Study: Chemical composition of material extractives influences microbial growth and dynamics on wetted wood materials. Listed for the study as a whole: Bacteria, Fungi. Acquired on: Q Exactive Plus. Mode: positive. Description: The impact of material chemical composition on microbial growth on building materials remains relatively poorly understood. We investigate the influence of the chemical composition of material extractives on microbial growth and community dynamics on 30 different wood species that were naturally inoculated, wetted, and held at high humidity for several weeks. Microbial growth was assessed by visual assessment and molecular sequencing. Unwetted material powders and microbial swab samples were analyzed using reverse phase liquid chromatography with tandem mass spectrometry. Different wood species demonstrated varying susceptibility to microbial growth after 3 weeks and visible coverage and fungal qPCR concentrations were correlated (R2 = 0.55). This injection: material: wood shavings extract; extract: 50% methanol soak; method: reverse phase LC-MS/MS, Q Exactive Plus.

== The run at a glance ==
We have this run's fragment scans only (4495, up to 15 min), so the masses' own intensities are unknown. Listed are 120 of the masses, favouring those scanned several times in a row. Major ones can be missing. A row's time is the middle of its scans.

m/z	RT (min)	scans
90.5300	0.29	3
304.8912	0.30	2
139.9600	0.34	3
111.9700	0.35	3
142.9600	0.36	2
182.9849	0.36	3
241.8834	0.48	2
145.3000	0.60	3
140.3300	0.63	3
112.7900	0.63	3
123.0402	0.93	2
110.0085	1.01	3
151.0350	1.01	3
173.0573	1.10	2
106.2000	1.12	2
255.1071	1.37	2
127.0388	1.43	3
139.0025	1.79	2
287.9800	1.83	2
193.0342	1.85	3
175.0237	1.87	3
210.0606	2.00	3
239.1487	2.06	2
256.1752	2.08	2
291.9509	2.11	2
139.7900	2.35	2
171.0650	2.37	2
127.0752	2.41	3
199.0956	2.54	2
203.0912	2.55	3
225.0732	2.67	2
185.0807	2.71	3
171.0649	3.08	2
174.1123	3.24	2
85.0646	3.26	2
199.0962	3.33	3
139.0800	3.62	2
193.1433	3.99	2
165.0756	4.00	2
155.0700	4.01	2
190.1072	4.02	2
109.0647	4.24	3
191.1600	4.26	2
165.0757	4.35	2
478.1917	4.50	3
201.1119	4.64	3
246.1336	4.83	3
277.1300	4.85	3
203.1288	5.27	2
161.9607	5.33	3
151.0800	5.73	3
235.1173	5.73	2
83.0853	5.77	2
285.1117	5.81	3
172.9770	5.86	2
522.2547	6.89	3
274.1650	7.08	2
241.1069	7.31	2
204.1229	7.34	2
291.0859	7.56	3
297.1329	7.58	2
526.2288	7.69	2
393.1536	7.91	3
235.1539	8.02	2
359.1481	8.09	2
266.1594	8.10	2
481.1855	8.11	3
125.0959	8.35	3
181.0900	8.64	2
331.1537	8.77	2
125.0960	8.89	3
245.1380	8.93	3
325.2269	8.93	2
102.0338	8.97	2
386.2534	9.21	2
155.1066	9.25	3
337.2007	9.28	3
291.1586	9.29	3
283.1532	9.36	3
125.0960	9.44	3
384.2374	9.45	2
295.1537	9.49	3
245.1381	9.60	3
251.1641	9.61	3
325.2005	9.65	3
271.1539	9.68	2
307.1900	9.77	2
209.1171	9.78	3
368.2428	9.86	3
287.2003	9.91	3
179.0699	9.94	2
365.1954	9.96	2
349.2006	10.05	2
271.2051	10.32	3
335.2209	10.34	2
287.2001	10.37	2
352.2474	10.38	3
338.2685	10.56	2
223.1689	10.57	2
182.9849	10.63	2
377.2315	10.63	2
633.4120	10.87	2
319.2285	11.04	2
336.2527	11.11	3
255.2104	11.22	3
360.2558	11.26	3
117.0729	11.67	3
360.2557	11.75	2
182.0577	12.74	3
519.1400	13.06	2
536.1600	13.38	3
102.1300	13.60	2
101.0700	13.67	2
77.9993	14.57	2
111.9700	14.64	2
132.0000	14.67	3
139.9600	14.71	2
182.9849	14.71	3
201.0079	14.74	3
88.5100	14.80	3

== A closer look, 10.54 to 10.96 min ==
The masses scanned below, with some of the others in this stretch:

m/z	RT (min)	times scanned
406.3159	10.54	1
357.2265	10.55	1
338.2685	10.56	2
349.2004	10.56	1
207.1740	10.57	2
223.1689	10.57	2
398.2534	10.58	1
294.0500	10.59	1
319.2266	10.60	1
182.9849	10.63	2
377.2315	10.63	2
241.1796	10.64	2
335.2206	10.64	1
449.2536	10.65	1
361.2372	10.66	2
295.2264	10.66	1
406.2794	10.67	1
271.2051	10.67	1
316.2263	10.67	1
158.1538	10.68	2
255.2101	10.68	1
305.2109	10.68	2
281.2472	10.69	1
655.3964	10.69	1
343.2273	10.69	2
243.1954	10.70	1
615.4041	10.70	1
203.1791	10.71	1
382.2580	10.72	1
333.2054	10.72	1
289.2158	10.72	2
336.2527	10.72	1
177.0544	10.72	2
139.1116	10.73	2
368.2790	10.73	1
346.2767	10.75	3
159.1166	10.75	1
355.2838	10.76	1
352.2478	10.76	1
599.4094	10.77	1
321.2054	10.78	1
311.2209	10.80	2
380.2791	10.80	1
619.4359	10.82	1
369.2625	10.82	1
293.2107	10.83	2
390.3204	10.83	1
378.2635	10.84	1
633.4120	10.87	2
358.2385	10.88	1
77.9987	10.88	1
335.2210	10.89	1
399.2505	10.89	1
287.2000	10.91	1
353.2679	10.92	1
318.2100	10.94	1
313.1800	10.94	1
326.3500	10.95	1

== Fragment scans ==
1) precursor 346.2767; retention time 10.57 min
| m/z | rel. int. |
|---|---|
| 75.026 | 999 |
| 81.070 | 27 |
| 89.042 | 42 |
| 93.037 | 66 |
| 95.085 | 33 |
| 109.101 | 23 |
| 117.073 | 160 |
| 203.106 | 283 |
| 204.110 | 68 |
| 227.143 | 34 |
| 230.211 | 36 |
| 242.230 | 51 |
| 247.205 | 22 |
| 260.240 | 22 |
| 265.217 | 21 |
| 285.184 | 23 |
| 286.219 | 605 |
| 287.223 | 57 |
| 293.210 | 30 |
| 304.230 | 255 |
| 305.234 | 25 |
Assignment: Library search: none. Candidate ion formulas, none certain: C19H40NO2S+ 0.23. Neutral losses: C3H6 to 304.230.

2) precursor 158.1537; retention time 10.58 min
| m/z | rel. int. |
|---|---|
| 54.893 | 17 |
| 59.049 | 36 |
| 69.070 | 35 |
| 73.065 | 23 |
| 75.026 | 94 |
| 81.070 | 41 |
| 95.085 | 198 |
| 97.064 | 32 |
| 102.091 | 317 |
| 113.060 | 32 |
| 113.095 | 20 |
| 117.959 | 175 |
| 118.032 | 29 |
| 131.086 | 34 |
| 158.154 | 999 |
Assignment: Fragment formulas: 102.091 C5H12NO+, 95.085 C7H11+, 81.070 C6H9+. C9H20NO+; most likely C9H19NO as [M+H]+. No structure assigned. (p = 0.88)

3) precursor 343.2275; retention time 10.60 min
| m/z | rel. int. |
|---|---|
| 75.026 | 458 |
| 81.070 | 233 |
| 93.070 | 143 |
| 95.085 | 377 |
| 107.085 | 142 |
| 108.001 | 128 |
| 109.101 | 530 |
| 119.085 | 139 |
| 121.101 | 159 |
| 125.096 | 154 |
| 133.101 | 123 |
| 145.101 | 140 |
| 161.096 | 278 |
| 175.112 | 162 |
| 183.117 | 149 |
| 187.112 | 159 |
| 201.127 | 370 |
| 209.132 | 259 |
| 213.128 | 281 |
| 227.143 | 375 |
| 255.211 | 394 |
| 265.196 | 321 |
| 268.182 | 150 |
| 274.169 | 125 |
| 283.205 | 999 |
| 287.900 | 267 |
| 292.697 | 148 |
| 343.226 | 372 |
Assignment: Ion formula probably C22H31O3+. This scan alone may not settle the call. (p = 0.69)

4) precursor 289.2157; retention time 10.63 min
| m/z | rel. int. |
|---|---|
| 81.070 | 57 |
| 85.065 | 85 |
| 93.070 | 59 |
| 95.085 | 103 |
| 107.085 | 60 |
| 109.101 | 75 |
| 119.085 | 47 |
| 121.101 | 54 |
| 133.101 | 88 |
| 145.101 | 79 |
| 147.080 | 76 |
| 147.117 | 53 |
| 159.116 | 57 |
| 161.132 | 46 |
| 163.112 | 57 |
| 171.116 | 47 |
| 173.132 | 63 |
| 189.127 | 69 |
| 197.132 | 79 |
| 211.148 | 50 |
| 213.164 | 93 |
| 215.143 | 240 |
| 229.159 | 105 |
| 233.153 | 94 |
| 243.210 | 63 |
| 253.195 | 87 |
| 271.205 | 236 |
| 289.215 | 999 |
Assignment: Fragments: 271.205 C19H27O+, 229.159 C16H21O+, 215.143 C15H19O+. The ion is C19H29O2+. (p = 1.00)

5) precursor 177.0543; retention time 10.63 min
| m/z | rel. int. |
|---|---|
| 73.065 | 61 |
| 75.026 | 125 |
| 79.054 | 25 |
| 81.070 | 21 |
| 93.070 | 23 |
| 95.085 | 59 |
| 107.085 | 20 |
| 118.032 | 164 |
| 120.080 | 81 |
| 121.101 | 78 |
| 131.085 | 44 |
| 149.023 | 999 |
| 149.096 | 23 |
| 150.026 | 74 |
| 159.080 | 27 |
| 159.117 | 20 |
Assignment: [M+H-H2O]+ of C10H10O4; best candidate, uncertain: Monoethyl phthalate, CCOC(=O)c1ccccc1C(=O)O. (p = 0.60).
Candidates for C10H10O4 [M+H-H2O]+, with the chance of each:
Monoethyl phthalate, CCOC(=O)c1ccccc1C(=O)O, p=0.60
something else, p=0.40

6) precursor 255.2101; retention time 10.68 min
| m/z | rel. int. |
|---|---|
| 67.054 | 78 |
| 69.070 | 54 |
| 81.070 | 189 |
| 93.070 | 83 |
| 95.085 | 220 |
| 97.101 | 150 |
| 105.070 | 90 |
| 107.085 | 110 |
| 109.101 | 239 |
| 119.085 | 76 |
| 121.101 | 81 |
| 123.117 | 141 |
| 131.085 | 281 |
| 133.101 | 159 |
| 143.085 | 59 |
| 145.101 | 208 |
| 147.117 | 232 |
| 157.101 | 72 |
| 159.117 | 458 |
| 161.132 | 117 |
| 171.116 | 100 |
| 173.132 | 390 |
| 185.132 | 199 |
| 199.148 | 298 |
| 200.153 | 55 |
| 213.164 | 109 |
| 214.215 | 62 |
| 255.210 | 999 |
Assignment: Assigned product ions: 199.148 C15H19+, 173.132 C13H17+, 159.117 C12H15+, 147.117 C11H15+, 131.085 C10H11+, 109.101 C8H13+. The ion is C19H27+. (p = 1.00)

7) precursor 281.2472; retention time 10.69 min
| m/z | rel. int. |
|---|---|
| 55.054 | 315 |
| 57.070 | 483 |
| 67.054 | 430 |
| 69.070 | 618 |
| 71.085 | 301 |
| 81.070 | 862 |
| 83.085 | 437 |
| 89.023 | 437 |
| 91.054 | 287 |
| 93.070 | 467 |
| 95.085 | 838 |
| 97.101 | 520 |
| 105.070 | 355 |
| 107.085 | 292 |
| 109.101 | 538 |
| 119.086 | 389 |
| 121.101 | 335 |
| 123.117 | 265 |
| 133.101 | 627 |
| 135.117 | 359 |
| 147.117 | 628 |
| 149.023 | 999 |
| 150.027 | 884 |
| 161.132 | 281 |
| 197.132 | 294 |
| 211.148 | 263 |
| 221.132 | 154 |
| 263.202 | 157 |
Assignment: Fragments: 147.117 C11H15+, 95.085 C7H11+, 81.070 C6H9+. The ion is C18H33O2+. (p = 1.00)

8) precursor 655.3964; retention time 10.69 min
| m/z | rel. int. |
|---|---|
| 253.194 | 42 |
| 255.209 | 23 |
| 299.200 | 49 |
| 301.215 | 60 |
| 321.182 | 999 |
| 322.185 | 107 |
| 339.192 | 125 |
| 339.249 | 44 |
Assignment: Peaks explained: 339.192 C20H28NaO3+, 321.182 C20H26NaO2+, 301.215 C20H29O2+. Ion formula probably C40H56NaO6+. (p = 0.75)

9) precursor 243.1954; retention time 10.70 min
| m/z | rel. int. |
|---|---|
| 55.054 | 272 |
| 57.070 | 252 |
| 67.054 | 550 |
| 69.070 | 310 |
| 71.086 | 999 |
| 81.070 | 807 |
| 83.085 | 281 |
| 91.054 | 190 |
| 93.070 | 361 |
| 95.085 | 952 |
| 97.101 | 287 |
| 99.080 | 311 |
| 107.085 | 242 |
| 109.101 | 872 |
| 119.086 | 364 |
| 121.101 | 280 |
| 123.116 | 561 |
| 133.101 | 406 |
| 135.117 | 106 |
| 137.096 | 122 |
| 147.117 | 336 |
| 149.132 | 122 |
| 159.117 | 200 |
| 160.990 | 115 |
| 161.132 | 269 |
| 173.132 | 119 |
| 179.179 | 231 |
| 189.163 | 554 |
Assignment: Fragment formulas: 109.101 C8H13+, 95.085 C7H11+, 71.086 C5H11+. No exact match. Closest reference: FA 18:2;O ([M+H]+ 297.2424), shifted by -54.0470 (-C4H6). That gives C14H26O3 ([M+H]+). The formula is firmer than the structure.

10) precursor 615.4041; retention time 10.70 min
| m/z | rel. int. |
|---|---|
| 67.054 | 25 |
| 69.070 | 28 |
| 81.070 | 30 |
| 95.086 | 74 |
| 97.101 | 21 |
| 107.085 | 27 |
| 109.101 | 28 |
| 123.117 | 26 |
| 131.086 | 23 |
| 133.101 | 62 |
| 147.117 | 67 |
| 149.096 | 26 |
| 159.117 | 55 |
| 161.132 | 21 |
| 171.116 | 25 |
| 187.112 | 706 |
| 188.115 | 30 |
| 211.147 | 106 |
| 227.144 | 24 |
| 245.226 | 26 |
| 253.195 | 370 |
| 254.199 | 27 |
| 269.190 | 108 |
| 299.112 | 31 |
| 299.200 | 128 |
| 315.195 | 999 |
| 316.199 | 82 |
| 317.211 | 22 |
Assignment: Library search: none. Candidate ion formulas, none certain: C32H59N2O7S+ 0.13. Fragments with one fitting formula: 159.117 C12H15+, 147.117 C11H15+, 133.101 C10H13+, 95.086 C7H11+.

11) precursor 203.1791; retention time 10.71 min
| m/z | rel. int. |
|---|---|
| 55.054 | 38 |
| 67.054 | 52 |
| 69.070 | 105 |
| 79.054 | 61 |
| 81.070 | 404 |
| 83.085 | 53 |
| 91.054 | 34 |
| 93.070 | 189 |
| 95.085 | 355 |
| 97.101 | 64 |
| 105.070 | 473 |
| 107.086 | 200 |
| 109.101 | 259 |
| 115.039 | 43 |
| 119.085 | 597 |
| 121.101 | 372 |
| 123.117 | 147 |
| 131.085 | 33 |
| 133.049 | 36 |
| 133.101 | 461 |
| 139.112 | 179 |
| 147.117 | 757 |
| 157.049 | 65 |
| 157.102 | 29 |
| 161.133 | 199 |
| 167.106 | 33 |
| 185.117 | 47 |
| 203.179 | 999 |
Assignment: Peaks explained: 147.117 C11H15+, 119.085 C9H11+, 105.070 C8H9+. The ion is C15H23+. (p = 1.00)

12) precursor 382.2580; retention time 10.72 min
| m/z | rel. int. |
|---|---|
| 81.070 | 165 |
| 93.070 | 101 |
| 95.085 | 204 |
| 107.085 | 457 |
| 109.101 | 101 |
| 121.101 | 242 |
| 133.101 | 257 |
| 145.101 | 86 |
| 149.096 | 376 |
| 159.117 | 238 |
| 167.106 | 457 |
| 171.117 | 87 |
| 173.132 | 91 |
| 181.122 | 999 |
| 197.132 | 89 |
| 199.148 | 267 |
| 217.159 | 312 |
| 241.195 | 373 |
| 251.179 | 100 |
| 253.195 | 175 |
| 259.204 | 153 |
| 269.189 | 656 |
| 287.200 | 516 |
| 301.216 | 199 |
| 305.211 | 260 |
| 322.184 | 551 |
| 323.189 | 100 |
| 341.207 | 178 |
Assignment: Fragment formulas: 287.200 C19H27O2+, 269.189 C19H25O+, 181.122 C11H17O2+, 167.106 C10H15O2+, 149.096 C10H13O+, 107.085 C8H11+. Ion formula probably C21H36NO5+. (p = 0.83)

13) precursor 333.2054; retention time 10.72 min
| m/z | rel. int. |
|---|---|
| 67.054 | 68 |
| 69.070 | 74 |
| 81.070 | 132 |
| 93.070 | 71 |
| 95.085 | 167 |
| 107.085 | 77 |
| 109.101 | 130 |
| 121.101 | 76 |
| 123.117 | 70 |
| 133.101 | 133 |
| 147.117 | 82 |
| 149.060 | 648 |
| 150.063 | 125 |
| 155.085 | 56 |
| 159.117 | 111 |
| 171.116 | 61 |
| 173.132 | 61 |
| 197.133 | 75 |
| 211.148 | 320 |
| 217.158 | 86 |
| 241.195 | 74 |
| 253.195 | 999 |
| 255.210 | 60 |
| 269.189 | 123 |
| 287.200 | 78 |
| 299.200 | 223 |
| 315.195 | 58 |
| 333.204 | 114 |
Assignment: Assigned product ions: 253.195 C19H25+, 211.148 C16H19+, 149.060 C9H9O2+, 133.101 C10H13+, 95.085 C7H11+, 81.070 C6H9+. The ion is C20H29O4+. (p = 1.00)

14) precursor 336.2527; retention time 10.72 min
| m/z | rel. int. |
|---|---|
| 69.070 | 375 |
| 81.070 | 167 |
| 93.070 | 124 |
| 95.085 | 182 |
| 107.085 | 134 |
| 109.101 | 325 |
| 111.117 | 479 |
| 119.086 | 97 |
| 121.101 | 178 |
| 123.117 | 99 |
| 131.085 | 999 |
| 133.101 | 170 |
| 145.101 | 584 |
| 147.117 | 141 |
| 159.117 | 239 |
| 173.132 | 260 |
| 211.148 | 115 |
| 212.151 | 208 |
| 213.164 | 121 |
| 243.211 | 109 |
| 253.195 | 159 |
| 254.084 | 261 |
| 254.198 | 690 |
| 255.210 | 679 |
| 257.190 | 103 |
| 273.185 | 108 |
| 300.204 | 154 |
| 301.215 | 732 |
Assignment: Fragments: 301.215 C20H29O2+, 255.210 C19H27+, 131.085 C10H11+. C20H34NO3+; most likely C20H30O3 as [M+NH4]+. No structure assigned. (p = 0.96)

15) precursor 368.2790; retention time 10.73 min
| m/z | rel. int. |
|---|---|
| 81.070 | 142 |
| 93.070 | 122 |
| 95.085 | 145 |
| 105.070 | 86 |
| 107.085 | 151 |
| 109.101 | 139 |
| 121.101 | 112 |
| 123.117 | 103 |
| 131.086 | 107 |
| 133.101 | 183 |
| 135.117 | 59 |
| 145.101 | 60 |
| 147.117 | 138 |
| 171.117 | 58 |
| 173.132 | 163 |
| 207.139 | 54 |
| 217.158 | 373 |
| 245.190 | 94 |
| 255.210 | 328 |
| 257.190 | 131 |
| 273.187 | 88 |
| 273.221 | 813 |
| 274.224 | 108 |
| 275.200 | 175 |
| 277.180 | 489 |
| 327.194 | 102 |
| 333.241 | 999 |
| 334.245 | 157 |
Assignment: Peaks explained: 333.241 C21H33O3+, 273.221 C19H29O+, 255.210 C19H27+. C21H38NO4+; most likely C21H34O4 as [M+NH4]+. No structure assigned. (p = 0.98)

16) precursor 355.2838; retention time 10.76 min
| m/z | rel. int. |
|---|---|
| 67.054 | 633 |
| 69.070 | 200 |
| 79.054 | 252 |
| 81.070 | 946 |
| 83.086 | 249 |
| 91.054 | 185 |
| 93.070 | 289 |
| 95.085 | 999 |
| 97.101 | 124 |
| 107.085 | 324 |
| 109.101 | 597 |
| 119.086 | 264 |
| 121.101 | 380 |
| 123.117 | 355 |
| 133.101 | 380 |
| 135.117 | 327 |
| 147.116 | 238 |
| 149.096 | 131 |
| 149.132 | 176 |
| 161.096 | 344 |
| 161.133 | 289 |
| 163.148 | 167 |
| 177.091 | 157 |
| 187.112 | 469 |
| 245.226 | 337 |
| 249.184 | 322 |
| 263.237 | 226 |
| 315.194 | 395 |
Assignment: Fragment formulas: 109.101 C8H13+, 95.085 C7H11+, 81.070 C6H9+, 67.054 C5H7+. C21H39O4+; most likely C21H38O4 as [M+H]+. No structure assigned. (p = 0.92)

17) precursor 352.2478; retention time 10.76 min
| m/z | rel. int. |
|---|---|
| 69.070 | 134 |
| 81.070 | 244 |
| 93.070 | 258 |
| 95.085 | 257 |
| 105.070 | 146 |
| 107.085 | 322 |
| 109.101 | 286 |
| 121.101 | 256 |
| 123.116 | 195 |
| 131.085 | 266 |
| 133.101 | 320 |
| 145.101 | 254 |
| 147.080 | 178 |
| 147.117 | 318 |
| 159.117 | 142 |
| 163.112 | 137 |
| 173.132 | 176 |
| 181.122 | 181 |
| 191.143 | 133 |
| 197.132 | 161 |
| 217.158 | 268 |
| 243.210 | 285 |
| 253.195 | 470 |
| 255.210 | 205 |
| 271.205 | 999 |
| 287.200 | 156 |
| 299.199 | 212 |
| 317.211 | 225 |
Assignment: Fragment formulas: 271.205 C19H27O+, 253.195 C19H25+, 147.117 C11H15+, 133.101 C10H13+, 109.101 C8H13+, 107.085 C8H11+. C20H34NO4+; most likely C20H30O4 as [M+NH4]+. No structure assigned. (p = 0.94)

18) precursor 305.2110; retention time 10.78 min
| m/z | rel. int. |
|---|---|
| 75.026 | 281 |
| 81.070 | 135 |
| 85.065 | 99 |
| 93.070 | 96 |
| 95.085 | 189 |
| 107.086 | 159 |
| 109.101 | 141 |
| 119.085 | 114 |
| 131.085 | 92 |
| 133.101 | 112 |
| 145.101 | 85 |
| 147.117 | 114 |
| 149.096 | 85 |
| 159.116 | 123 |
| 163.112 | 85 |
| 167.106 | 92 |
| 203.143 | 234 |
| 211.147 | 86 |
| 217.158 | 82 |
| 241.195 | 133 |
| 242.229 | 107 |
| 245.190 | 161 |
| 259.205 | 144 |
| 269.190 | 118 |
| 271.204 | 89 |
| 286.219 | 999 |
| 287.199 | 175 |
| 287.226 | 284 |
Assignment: Fragments: 203.143 C14H19O+, 95.085 C7H11+. The ion is C19H29O3+. (p = 0.96)

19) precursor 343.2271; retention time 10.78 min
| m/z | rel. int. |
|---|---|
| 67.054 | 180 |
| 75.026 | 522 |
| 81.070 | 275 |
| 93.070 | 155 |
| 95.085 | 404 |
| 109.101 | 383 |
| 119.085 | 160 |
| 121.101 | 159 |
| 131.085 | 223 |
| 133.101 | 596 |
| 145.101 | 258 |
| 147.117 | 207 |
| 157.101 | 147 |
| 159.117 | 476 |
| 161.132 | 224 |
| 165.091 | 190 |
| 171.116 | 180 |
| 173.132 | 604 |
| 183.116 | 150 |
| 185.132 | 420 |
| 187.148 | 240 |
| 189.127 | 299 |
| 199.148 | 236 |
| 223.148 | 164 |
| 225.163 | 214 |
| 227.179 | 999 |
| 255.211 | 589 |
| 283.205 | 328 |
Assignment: Fragment formulas: 255.211 C19H27+, 227.179 C17H23+, 173.132 C13H17+, 133.101 C10H13+. The ion is C22H31O3+. (p = 0.96)

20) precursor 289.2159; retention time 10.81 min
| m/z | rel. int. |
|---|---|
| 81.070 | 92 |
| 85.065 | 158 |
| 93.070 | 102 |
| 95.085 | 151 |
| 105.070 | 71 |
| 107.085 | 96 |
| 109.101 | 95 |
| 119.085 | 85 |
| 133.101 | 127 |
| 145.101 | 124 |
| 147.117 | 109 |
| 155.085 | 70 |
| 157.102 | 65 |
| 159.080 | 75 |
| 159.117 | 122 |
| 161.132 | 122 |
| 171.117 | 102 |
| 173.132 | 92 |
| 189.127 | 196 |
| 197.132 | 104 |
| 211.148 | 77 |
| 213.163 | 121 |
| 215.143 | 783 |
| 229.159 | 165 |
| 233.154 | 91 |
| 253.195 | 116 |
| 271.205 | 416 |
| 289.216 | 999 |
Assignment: Fragments: 271.205 C19H27O+, 229.159 C16H21O+, 215.143 C15H19O+, 189.127 C13H17O+. The ion is C19H29O2+. (p = 1.00)

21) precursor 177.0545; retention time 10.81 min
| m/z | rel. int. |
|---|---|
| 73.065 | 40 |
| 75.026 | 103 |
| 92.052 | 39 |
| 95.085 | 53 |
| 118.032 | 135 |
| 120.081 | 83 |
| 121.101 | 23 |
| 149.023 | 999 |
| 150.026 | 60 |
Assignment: [M+H-H2O]+ of C10H10O4; best candidate, uncertain: Monoethyl phthalate, CCOC(=O)c1ccccc1C(=O)O. (p = 0.61).
Candidates for C10H10O4 [M+H-H2O]+, with the chance of each:
Monoethyl phthalate, CCOC(=O)c1ccccc1C(=O)O, p=0.61
something else, p=0.39

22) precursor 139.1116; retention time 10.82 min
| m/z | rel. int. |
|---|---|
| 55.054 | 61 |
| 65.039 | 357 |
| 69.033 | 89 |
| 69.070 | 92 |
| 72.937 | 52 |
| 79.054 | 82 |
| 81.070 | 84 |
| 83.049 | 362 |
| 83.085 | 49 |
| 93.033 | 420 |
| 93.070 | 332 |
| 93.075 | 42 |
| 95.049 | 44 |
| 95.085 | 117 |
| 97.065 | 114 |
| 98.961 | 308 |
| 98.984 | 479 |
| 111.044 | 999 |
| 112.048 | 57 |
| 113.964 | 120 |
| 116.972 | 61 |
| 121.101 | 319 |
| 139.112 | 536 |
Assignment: The ion is C9H15O+. This scan alone may not settle the call.

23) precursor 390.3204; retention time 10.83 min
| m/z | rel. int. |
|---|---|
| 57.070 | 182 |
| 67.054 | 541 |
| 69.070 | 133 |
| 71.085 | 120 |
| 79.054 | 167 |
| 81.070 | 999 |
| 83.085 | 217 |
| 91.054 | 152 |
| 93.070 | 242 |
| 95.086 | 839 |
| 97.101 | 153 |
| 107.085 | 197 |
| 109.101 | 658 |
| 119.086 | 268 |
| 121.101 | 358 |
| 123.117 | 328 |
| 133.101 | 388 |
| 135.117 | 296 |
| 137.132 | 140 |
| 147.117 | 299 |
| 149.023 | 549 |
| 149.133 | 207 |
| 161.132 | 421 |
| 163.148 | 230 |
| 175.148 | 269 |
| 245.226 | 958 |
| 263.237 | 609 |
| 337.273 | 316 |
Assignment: Assigned ions: 245.226 C18H29+, 81.070 C6H9+. Probably MG 18:1;O, C21H40O5, as [M+NH4]+. (p = 0.75)

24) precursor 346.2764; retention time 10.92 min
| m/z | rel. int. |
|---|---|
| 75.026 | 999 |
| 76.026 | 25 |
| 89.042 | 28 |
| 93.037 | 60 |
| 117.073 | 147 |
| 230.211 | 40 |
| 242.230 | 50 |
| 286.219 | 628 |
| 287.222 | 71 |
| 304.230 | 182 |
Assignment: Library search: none. Candidate ion formulas, none certain: C19H40NO2S+ 0.49. Neutral losses: C3H6 to 304.230.

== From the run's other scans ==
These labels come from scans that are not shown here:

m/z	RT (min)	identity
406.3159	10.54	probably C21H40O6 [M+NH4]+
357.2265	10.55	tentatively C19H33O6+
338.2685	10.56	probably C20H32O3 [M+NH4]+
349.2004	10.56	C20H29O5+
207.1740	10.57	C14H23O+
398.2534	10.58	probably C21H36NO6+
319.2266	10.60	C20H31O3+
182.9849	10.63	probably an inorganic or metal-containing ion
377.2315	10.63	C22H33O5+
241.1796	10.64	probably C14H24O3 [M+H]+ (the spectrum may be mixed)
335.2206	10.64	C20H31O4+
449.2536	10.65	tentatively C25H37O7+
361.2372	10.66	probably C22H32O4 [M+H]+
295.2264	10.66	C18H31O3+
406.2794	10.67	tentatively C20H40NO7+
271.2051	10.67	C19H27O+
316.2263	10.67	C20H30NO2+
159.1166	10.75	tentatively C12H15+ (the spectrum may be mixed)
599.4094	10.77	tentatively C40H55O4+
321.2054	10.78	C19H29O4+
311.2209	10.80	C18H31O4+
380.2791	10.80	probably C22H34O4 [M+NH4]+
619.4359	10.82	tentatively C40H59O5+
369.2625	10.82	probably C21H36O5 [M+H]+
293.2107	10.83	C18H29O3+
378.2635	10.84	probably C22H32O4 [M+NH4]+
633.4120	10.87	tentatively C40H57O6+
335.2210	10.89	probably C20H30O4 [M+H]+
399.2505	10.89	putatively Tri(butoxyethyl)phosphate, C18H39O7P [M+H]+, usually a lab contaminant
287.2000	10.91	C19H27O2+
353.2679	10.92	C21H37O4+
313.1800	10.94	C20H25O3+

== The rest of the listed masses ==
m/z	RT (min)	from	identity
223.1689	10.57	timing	probably [M+H-H2O]+ of the molecule that gives 241.1796 (C14H24O3)
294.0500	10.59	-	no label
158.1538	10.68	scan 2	probably C9H19NO [M+H]+
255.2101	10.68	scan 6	C19H27+
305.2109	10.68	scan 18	C19H29O3+
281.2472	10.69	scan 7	C18H33O2+
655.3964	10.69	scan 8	tentatively C40H56NaO6+
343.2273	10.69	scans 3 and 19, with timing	probably [M+H-H2O]+ of the molecule that gives 361.2372 (C22H32O4)
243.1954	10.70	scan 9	probably C14H26O3 [M+H]+
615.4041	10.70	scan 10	no label
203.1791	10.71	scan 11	C15H23+
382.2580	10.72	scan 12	tentatively C21H36NO5+
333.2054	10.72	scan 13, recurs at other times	C20H29O4+ (perhaps background, or a peak's tail)
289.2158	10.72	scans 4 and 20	C19H29O2+
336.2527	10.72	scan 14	probably C20H30O3 [M+NH4]+
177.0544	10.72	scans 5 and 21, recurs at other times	tentatively Monoethyl phthalate, C10H10O4 [M+H-H2O]+, usually a lab contaminant (perhaps background, or a peak's tail)
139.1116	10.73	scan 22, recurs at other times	probably C9H15O+ (perhaps background, or a peak's tail)
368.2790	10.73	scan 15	probably C21H34O4 [M+NH4]+
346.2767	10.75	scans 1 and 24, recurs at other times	no label (perhaps background, or a peak's tail)
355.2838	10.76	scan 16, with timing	probably [M+H-H2O]+ of the molecule that gives 390.3204 (likely MG 18:1;O)
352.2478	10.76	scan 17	probably C20H30O4 [M+NH4]+
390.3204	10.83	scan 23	likely MG 18:1;O, C21H40O5 [M+NH4]+
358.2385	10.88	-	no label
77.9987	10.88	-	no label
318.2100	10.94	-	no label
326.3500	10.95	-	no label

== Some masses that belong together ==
- At 10.64 min, 2 masses probably come from one molecule, C14H24O3: 241.1796 [M+H]+ and 223.1689 [M+H-H2O]+.
- At 10.66 min, 2 masses probably come from one molecule, C22H32O4: 361.2372 [M+H]+ and 343.2273 [M+H-H2O]+.
- At 10.83 min, 2 masses probably come from one molecule, likely MG 18:1;O (C21H40O5): 390.3204 [M+NH4]+ and 355.2838 [M+H-H2O]+.